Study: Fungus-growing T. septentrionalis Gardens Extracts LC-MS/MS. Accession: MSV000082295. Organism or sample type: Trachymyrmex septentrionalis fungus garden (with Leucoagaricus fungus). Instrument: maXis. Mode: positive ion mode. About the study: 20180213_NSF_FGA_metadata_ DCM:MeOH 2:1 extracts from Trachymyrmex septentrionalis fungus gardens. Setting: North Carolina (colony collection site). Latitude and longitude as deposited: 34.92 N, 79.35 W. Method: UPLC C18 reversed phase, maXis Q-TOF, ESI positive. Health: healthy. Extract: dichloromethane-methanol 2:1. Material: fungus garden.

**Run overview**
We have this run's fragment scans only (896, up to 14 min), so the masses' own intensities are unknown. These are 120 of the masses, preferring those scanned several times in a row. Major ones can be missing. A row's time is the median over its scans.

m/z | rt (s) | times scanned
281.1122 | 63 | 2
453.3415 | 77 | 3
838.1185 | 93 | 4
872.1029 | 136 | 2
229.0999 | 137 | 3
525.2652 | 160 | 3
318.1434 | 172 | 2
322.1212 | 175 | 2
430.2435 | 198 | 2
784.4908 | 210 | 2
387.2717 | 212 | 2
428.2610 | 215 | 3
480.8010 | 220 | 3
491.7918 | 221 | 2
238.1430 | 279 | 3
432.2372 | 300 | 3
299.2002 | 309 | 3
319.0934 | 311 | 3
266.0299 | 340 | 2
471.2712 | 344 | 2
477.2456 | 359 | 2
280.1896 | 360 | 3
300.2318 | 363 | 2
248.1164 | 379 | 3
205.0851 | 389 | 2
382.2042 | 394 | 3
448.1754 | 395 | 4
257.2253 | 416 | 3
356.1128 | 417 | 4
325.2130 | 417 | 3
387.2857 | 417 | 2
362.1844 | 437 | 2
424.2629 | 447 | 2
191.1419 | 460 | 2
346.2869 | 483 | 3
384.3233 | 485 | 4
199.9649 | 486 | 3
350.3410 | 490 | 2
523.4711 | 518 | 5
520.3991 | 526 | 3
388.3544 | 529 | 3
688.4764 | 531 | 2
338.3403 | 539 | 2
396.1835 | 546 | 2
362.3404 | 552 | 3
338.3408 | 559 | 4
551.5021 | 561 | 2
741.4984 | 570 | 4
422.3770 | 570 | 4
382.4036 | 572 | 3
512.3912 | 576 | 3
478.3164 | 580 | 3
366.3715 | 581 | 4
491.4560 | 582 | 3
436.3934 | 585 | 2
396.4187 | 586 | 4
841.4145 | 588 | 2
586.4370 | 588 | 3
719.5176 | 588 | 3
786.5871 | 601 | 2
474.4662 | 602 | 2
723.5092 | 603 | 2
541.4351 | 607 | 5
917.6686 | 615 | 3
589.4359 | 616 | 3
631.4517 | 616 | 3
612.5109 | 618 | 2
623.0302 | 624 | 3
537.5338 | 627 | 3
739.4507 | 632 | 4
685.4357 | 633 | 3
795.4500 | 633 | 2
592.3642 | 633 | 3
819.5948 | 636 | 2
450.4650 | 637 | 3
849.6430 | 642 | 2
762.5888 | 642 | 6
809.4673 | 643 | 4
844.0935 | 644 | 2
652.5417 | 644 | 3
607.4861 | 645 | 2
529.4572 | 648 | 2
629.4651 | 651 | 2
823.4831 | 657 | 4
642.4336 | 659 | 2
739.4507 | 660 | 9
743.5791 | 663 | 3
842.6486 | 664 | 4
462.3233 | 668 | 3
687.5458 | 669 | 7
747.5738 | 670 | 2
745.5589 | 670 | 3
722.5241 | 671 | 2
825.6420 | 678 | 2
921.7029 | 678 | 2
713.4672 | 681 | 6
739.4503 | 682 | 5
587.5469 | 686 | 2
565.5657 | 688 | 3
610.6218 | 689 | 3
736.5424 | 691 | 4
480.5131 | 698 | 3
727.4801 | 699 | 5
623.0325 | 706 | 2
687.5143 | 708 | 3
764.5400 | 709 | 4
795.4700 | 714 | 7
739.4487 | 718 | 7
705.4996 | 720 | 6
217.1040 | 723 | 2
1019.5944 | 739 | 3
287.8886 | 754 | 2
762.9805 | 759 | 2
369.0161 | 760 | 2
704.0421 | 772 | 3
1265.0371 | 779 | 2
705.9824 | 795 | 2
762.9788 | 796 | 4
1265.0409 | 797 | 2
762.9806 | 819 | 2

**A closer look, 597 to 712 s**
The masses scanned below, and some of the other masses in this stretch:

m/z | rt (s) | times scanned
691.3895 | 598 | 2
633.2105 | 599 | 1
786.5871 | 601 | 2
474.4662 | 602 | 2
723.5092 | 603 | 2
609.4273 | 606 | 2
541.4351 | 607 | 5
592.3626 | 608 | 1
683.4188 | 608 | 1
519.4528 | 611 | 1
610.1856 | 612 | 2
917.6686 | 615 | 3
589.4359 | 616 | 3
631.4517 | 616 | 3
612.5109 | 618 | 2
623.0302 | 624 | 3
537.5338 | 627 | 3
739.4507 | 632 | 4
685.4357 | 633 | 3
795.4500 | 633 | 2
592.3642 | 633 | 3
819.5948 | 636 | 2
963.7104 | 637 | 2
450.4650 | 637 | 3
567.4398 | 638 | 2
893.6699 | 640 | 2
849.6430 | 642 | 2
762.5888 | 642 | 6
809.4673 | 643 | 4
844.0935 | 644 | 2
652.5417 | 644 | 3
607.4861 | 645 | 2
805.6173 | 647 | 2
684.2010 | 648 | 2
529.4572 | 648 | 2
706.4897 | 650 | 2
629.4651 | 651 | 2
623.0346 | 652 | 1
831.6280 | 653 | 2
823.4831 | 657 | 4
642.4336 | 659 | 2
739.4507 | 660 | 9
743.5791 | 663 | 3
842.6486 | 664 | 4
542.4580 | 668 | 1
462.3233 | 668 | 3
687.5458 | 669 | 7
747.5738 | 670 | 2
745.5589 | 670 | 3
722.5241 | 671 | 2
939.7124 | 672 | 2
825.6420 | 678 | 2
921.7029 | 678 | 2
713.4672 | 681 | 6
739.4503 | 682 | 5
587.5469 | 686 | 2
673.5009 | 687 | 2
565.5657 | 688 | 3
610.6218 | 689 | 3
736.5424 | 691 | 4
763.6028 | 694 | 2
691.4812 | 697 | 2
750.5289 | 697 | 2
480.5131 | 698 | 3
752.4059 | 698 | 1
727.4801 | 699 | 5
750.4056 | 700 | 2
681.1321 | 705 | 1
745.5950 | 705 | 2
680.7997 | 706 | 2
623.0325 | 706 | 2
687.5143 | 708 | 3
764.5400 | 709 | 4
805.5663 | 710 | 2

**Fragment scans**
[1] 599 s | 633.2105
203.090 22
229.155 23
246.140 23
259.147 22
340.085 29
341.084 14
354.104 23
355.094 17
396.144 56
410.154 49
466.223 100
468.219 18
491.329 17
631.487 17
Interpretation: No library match. Ranked ion formulas (unconfirmed): C24H38N2NaO16+, score 0.22.

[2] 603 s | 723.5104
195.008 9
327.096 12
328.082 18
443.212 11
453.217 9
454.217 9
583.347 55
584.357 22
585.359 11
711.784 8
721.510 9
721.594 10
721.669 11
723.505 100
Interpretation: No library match. No formula scored well.

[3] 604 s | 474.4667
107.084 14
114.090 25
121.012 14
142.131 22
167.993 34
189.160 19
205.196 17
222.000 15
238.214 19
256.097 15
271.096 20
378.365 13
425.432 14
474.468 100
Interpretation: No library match. No formula scored well.

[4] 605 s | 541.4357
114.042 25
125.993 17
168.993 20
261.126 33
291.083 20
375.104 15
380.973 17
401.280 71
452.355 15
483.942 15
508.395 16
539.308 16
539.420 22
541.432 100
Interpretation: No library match. No formula scored well.

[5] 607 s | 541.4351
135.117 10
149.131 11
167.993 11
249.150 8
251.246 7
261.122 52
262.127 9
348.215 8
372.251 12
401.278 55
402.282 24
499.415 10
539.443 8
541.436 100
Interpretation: Ion formula probably C30H63NaO4P+. Another ion of the same compound would help confirm this.

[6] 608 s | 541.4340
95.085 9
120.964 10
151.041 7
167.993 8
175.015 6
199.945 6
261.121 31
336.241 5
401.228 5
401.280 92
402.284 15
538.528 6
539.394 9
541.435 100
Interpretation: Ion formula probably C30H63NaO4P+.
Structure candidates for C30H63O4P [M+Na]+, most likely first:
  tris-decyl phosphate, CCCCCCCCCCOP(=O)(OCCCCCCCCCC)OCCCCCCCCCC 14%
  CC(C)CCCCCCCOP(OCCCCCCCC(C)C)OCCCCCCCC(C)CO (in silico) 5%
  tris(8-methylnonyl) phosphate, CC(C)CCCCCCCOP(=O)(OCCCCCCCC(C)C)OCCCCCCCC(C)C 3%
  tris(3,7-dimethyloctyl) phosphate, CC(C)CCCC(C)CCOP(=O)(OCCC(C)CCCC(C)C)OCCC(C)CCCC(C)C 3%
  something else 75%
Assigned peaks:
  95.085 = C7H11+
  261.121 = C10H23NaO4P+
  401.280 = C20H43NaO4P+
  541.435 = C30H63NaO4P+ precursor

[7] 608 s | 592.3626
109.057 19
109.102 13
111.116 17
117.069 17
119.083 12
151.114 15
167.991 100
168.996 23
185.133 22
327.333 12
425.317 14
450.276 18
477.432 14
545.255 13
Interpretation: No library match. No formula scored well. By mass alone: 111.116 C8H15+, 109.102 C8H13+.

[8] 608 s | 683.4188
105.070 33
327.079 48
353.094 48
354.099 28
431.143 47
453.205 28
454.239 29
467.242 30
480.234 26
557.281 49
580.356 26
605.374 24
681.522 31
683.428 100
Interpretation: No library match. No formula scored well. Mass differences fit C6H6 to 605.374. By mass alone: 105.070 C8H9+.

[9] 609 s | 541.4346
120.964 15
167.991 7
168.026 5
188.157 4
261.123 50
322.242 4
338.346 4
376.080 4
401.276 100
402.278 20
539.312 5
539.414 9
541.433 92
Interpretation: [M+Na]+ of C30H63O4P; a weak lead is tris-decyl phosphate, CCCCCCCCCCOP(=O)(OCCCCCCCCCC)OCCCCCCCCCC or something close to it. Another ion of the same compound would help confirm this.
Assigned peaks:
  261.123 = C10H23NaO4P+
  401.276 = C20H43NaO4P+
  541.433 = C30H63NaO4P+ precursor

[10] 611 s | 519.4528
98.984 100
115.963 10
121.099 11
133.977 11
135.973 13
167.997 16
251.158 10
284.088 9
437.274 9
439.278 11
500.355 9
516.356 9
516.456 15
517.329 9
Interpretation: Elutes with scan 9, and the two masses fit one molecule, C30H63O4P, as [M+Na]+ there and [M+H]+ here. [M+H]+ of C30H63O4P; a weak lead is tris-decyl phosphate, CCCCCCCCCCOP(=O)(OCCCCCCCCCC)OCCCCCCCCCC or something close to it.
Assigned peaks:
  98.984 = H4O4P+

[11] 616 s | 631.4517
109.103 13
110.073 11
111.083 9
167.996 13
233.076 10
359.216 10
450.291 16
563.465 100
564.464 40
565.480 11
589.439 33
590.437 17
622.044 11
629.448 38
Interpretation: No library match. No formula scored well.

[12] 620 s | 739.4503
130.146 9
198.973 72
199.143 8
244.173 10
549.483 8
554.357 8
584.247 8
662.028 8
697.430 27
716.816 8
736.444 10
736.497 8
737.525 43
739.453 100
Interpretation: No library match. No formula scored well.

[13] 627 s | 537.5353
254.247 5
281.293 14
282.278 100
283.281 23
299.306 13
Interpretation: [M+H]+ of C34H68N2O2; a weak lead is N-[2-(hexadecanoylamino)ethyl]hexadecanamide, CCCCCCCCCCCCCCCC(=O)NCCNC(=O)CCCCCCCCCCCCCCC or something close to it.
Assigned peaks:
  254.247 = C16H32NO+
  281.293 = C18H37N2+
  282.278 = C18H36NO+
  299.306 = C18H39N2O+

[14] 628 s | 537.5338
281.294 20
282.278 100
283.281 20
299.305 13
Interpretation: [M+H]+ of C34H68N2O2; a weak lead is N-[2-(hexadecanoylamino)ethyl]hexadecanamide, CCCCCCCCCCCCCCCC(=O)NCCNC(=O)CCCCCCCCCCCCCCC or something close to it.
Assigned peaks:
  281.294 = C18H37N2+
  282.278 = C18H36NO+
  299.305 = C18H39N2O+

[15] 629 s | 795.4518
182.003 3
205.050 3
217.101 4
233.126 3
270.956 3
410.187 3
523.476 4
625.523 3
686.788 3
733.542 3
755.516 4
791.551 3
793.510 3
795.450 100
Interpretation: Ion formula probably C42H67O14+.

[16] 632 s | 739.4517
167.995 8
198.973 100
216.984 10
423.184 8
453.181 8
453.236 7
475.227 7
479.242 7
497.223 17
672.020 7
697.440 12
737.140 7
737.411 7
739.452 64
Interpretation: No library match. No formula scored well. Mass differences fit C2H2O to 697.440.

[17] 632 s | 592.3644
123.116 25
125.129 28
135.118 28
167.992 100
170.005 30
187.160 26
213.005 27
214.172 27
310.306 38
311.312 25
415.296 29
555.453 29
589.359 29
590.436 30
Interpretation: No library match. No formula scored well. By mass alone: 135.118 C10H15+.

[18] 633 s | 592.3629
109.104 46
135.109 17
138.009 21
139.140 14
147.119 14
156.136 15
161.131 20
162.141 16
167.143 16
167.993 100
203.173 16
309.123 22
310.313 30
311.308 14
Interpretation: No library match. No formula scored well.

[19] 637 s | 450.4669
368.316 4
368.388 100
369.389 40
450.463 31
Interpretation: Ion formula probably C30H60NO+. This scan alone may not settle the call.
Assigned peaks:
  368.388 = C24H50NO+ (C6H10 lost)
  450.463 = C30H60NO+ precursor

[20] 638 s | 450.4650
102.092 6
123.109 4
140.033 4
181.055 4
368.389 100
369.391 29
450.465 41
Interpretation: Ion formula probably C30H60NO+. This scan alone may not settle the call.
Assigned peaks:
  102.092 = C5H12NO+
  368.389 = C24H50NO+ (C6H10 lost)
  450.465 = C30H60NO+ precursor

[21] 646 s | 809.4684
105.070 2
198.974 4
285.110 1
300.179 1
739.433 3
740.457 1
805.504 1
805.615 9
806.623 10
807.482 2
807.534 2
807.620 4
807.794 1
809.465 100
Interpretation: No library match. No formula scored well. By mass alone: 105.070 C8H9+.

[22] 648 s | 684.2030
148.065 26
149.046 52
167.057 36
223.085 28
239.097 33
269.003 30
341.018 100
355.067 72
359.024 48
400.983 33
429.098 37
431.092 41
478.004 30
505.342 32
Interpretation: Reads as siloxane background ion. This scan alone may not settle the call.

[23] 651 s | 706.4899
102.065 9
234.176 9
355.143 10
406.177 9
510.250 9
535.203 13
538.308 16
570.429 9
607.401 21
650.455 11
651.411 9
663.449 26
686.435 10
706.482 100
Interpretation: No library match. No formula scored well. By mass alone: 102.065 C3H8N3O+.

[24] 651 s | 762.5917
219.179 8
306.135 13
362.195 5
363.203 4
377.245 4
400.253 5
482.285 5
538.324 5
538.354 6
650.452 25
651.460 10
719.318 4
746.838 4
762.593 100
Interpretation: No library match. No formula scored well.

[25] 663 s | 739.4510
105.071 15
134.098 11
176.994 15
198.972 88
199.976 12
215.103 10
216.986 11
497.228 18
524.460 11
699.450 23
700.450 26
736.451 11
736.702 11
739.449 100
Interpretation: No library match. No formula scored well. By mass alone: 134.098 C9H12N+, 105.071 C8H9+.

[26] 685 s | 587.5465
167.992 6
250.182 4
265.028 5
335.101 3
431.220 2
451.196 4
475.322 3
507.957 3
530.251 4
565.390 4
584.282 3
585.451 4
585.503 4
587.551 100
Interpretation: Ion formula probably C36H72N2NaO2+. Another ion of the same compound would help confirm this.

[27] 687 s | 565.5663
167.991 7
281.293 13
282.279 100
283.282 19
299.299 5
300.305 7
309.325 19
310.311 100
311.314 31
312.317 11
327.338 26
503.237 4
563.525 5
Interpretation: Likely N-[2-(hexadecanoylamino)ethyl]octadecanamide, CCCCCCCCCCCCCCCCCC(=O)NCCNC(=O)CCCCCCCCCCCCCCC or a close isomer (C36H72N2O2, [M+H]+).
Assigned peaks:
  281.293 = C18H37N2+
  282.279 = C18H36NO+
  309.325 = C20H41N2+
  310.311 = C20H40NO+
  327.338 = C20H43N2O+

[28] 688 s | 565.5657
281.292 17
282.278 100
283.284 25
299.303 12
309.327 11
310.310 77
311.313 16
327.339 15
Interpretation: Likely N-[2-(hexadecanoylamino)ethyl]octadecanamide, CCCCCCCCCCCCCCCCCC(=O)NCCNC(=O)CCCCCCCCCCCCCCC or a close isomer (C36H72N2O2, [M+H]+).
Assigned peaks:
  282.278 = C18H36NO+
  309.327 = C20H41N2+
  310.310 = C20H40NO+
  327.339 = C20H43N2O+

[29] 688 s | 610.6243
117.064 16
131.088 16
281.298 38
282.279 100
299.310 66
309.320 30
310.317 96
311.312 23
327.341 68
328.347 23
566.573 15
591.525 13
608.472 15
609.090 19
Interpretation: Ion formula probably C38H80N3O2+. Some main peaks are unassigned, so the spectrum may be mixed.

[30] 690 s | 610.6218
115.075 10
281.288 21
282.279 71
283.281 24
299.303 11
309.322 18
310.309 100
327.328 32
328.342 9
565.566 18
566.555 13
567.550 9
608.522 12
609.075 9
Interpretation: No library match. Ranked ion formulas (unconfirmed): C38H80N3O2+, score 0.15. Mass differences fit C2H7N to 565.566.

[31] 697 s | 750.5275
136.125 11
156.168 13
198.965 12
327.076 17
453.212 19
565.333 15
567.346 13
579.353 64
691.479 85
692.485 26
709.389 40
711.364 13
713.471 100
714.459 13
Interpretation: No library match. Ranked ion formulas (unconfirmed): C39H77NO10P+, score 0.13.

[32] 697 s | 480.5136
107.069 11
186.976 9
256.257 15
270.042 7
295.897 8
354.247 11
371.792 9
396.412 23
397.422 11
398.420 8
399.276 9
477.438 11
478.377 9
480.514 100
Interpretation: Ion formula probably C32H66NO+. This scan alone may not settle the call.

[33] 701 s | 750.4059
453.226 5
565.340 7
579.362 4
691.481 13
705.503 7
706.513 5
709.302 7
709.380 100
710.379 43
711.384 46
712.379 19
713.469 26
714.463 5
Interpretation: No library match. Ranked ion formulas (unconfirmed): C39H60NO13+, score 0.13.

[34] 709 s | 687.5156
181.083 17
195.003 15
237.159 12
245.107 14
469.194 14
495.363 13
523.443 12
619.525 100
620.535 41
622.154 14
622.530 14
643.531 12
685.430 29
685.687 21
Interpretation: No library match. No formula scored well. Mass differences fit CO2 to 643.531.

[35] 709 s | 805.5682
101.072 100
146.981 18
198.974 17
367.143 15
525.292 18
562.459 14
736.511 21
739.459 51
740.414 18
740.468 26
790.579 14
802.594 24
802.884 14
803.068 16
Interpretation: A weak lead: PS 36:2, C42H78NO10P, [M+NH4]+.

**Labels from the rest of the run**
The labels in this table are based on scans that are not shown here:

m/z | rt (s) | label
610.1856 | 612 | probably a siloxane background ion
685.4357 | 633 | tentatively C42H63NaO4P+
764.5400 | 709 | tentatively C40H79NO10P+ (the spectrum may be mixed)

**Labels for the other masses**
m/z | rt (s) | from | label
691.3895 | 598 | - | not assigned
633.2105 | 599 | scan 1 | not assigned
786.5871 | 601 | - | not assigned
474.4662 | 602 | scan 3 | not assigned
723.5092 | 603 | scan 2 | not assigned
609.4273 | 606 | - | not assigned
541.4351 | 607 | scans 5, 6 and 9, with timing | probably [M+Na]+ of the molecule that gives 519.4528 (tentatively tris-decyl phosphate or an isomer), usually a lab contaminant
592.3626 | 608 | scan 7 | not assigned
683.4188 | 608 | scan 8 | not assigned
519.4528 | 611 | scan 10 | tentatively tris-decyl phosphate or an isomer, C30H63O4P [M+H]+, usually a lab contaminant
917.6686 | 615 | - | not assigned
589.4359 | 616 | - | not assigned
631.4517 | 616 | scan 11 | not assigned
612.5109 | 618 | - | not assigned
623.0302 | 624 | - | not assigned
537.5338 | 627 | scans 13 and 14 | tentatively N-[2-(hexadecanoylamino)ethyl]hexadecanamide or an isomer, C34H68N2O2 [M+H]+, usually a lab contaminant
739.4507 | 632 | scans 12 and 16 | not assigned
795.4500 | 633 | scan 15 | tentatively C42H67O14+
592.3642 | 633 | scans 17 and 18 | not assigned
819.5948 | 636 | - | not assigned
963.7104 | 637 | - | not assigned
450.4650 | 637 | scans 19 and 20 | tentatively C30H60NO+
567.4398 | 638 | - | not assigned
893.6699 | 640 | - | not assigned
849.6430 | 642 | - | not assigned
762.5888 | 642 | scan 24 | not assigned
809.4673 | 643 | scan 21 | not assigned
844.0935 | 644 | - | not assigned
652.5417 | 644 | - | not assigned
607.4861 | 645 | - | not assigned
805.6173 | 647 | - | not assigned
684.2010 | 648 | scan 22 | probably a siloxane background ion
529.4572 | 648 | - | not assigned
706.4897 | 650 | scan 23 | not assigned
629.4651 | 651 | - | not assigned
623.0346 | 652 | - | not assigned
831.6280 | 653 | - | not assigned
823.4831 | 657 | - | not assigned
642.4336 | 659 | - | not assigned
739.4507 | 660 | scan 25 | not assigned
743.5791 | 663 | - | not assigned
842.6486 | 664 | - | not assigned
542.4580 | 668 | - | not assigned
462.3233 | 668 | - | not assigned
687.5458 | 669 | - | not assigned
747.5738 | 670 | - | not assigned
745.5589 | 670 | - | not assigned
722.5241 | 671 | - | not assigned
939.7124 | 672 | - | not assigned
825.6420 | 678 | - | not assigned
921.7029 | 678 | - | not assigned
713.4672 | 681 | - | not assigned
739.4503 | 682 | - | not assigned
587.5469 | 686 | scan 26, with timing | probably [M+Na]+ of the molecule that gives 565.5657 (likely N-[2-(hexadecanoylamino)ethyl]octadecanamide or an isomer), usually a lab contaminant
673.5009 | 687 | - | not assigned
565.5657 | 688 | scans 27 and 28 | likely N-[2-(hexadecanoylamino)ethyl]octadecanamide or an isomer, C36H72N2O2 [M+H]+, usually a lab contaminant
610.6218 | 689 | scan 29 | tentatively C38H80N3O2+ (the spectrum may be mixed)
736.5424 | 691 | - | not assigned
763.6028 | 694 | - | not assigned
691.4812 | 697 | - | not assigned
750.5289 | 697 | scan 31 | not assigned
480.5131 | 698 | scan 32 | tentatively C32H66NO+
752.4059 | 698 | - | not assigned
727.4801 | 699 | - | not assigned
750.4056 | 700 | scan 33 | not assigned
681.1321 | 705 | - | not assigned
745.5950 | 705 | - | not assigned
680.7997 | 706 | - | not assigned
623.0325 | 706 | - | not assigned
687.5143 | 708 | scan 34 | not assigned
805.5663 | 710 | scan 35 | tentatively PS 36:2, C42H78NO10P [M+NH4]+

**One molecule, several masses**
- At 611 s, 2 masses probably come from one molecule, tentatively tris-decyl phosphate or an isomer (C30H63O4P), usually a lab contaminant: 519.4528 [M+H]+ and 541.4351 [M+Na]+.
- At 688 s, 2 masses probably come from one molecule, likely N-[2-(hexadecanoylamino)ethyl]octadecanamide or an isomer (C36H72N2O2), usually a lab contaminant: 565.5657 [M+H]+ and 587.5469 [M+Na]+.